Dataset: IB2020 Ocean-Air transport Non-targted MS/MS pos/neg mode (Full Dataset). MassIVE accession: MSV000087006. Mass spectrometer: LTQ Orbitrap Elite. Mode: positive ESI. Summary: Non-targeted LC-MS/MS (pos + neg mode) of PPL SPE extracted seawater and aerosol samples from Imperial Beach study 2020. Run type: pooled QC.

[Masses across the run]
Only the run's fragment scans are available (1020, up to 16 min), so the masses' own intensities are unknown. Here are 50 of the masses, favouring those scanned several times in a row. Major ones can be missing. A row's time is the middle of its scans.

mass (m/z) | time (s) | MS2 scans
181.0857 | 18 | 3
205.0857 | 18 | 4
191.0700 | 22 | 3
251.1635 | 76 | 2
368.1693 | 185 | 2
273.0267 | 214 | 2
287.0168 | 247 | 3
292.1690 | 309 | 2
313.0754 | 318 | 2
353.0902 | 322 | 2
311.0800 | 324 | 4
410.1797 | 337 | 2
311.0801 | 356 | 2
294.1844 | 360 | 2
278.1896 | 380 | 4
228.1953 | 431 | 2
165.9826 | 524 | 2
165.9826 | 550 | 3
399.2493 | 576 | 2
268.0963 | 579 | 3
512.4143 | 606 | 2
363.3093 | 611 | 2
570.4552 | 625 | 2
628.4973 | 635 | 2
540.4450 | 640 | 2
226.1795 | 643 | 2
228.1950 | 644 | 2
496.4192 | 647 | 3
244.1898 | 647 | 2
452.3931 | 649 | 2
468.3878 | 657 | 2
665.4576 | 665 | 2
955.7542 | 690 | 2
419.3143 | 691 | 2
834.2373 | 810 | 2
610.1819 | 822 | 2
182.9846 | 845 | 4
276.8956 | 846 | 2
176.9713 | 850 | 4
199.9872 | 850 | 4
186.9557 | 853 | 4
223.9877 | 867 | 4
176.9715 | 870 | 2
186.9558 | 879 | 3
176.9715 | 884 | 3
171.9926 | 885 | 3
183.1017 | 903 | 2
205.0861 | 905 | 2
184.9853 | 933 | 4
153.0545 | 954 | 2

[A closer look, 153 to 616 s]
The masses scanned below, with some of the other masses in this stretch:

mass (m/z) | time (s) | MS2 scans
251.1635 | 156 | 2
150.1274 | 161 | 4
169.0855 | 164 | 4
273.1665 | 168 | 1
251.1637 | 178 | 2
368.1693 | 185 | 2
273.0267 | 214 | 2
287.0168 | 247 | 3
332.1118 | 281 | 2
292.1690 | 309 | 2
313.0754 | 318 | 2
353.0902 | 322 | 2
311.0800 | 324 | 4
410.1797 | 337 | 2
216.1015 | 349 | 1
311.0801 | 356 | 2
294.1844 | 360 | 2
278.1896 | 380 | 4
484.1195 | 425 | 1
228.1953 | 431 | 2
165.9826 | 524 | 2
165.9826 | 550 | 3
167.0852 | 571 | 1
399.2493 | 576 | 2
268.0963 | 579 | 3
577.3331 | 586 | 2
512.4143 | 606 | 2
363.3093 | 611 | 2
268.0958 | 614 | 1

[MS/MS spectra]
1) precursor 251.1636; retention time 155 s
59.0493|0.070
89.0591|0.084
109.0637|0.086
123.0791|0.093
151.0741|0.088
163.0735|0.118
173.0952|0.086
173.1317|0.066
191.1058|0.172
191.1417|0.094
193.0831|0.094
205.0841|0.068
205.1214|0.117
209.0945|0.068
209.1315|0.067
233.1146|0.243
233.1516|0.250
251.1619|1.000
Ion C15H23O3+, likely [M+H]+ of C15H22O3; structure open.
Assigned peaks:
  59.0493 C3H7O+ loss of C12H16O2
  109.0637 C7H9O+ loss of C8H14O2
  123.0791 C8H11O+ loss of C7H12O2
  151.0741 C9H11O2+ loss of C6H12O
  163.0735 C10H11O2+ loss of C5H12O
  173.0952 C12H13O+
  173.1317 C13H17+ loss of C2H6O3
  191.1058 C12H15O2+ loss of C3H8O
  191.1417 C13H19O+ loss of C2H4O2
  205.1214 C13H17O2+ loss of C2H6O
  233.1516 C15H21O2+ loss of H2O
  251.1619 precursor

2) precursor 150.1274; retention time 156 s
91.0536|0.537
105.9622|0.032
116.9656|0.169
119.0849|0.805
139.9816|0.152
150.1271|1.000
Ion formula C10H16N+; adduct and structure open. Class: Benzene and substituted derivatives.
Assigned peaks:
  91.0536 C7H7+ loss of C3H9N
  119.0849 C9H11+ loss of CH5N
  150.1271 precursor

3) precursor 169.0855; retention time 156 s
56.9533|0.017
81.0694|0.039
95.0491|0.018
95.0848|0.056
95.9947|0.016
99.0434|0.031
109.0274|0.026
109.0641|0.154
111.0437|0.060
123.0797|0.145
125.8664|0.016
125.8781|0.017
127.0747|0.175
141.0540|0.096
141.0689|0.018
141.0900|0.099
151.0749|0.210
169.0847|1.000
Ion C9H13O3+, likely [M+H]+ of C9H12O3; structure open.
Ranked candidates for C9H12O3 [M+H]+:
  0.13 3-methyl-2-(3-oxobutyl)-2H-furan-5-one, CC(=O)CCC1OC(=O)C=C1C
  0.04 3,5-dimethyl-5-(2-oxopropyl)furan-2-one, CC(=O)CC1(C)C=C(C)C(=O)O1
  0.03 8-oxaspiro[4.5]decane-7,9-dione, O=C1CC2(CCCC2)CC(=O)O1
  0.80 not listed
Assigned peaks:
  81.0694 C6H9+ loss of C3H4O3
  95.0491 C6H7O+ loss of C3H6O2
  95.0848 C7H11+ loss of C2H2O3
  99.0434 C5H7O2+ loss of C4H6O
  109.0274 C6H5O2+ loss of C3H8O
  109.0641 C7H9O+ loss of C2H4O2
  111.0437 C6H7O2+ loss of C3H6O
  123.0797 C8H11O+ loss of CH2O2
  127.0747 C7H11O2+ loss of C2H2O
  141.0540 C7H9O3+ loss of C2H4
  141.0900 C8H13O2+ loss of CO
  151.0749 C9H11O2+ loss of H2O
  169.0847 precursor

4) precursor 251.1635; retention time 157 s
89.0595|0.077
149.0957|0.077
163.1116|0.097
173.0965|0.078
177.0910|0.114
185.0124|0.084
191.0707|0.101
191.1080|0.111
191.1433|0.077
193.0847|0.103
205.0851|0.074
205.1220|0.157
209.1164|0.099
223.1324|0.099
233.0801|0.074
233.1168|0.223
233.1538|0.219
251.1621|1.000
Ion C15H23O3+, likely [M+H]+ of C15H22O3; structure open.
Assigned peaks:
  149.0957 C10H13O+ loss of C5H10O2
  163.1116 C11H15O+ loss of C4H8O2
  173.0965 C12H13O+
  177.0910 C11H13O2+ loss of C4H10O
  191.1433 C13H19O+ loss of C2H4O2
  193.0847 C11H13O3+ loss of C4H10
  205.1220 C13H17O2+ loss of C2H6O
  209.1164 C12H17O3+ loss of C3H6
  223.1324 C13H19O3+ loss of C2H4
  233.1538 C15H21O2+ loss of H2O
  251.1621 precursor

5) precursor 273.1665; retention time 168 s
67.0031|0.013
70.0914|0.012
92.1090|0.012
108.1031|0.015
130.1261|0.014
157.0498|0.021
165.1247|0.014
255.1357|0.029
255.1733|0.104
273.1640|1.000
Ion formula probably C12H26NaO5+. Another ion of the same compound would help confirm this.

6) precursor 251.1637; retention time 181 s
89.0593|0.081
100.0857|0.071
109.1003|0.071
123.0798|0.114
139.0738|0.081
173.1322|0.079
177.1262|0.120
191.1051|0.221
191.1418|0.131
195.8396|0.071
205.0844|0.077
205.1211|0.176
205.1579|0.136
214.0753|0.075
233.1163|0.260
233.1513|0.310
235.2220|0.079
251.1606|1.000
Losses from the precursor: H2O to 233.1513, CH2O2 to 205.1579, C2H6O to 205.1211, C2H4O2 to 191.1418. Small ions: 173.1322 C13H17+, 109.1003 C8H13+, 100.0857 C4H10N3+, 89.0593 C4H9O2+. Often a marker: 89.0593 (polyethylene glycol unit); isomers are possible.

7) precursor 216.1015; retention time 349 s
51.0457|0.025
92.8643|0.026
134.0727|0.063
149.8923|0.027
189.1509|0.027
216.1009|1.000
Ion formula probably C13H14NO2+.

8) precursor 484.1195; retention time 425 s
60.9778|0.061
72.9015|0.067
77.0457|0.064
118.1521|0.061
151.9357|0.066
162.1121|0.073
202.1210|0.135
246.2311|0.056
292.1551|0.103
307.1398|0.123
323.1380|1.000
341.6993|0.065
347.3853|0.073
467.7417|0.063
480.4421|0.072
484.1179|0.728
Ranked ion formulas (unconfirmed): C20H26N3O7S2+, score 0.09.

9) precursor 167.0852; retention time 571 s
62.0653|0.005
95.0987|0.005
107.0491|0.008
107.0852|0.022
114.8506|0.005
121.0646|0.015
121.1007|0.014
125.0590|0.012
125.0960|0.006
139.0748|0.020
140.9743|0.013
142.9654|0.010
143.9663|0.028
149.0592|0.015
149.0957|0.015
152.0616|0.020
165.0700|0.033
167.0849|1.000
Not annotated.

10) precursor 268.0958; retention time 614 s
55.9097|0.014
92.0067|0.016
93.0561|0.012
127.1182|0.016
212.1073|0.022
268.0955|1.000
Ion formula probably C16H14NO3+.

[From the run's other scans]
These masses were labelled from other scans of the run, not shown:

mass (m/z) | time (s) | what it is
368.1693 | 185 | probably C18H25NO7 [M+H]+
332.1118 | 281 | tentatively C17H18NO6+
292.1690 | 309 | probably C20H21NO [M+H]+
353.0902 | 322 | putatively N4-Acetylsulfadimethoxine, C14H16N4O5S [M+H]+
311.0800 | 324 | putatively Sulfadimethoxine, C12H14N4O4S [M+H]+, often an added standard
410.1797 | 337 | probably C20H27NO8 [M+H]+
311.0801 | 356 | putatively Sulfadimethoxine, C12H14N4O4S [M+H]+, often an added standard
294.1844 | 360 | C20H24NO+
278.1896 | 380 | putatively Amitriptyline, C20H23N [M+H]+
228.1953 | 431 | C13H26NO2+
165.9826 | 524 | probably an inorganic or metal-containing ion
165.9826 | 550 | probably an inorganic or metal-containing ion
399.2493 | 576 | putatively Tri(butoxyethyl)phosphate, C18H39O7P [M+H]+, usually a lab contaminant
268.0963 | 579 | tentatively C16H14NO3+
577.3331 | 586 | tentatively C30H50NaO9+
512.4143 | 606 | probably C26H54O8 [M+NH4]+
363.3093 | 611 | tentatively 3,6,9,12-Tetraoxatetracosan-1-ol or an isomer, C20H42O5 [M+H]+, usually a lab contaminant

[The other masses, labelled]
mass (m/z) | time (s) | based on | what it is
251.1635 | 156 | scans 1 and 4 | probably C15H22O3 [M+H]+
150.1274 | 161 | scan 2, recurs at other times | C10H16N+ (perhaps background, or a peak's tail)
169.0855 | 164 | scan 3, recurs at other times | probably C9H12O3 [M+H]+ (perhaps background, or a peak's tail)
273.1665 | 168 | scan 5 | tentatively C12H26NaO5+
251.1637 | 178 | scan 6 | unlabelled
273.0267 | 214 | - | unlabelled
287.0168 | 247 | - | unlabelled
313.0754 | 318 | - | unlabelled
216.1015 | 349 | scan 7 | tentatively C13H14NO2+
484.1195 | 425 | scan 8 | unlabelled
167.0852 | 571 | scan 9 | unlabelled
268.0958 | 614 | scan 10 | tentatively C16H14NO3+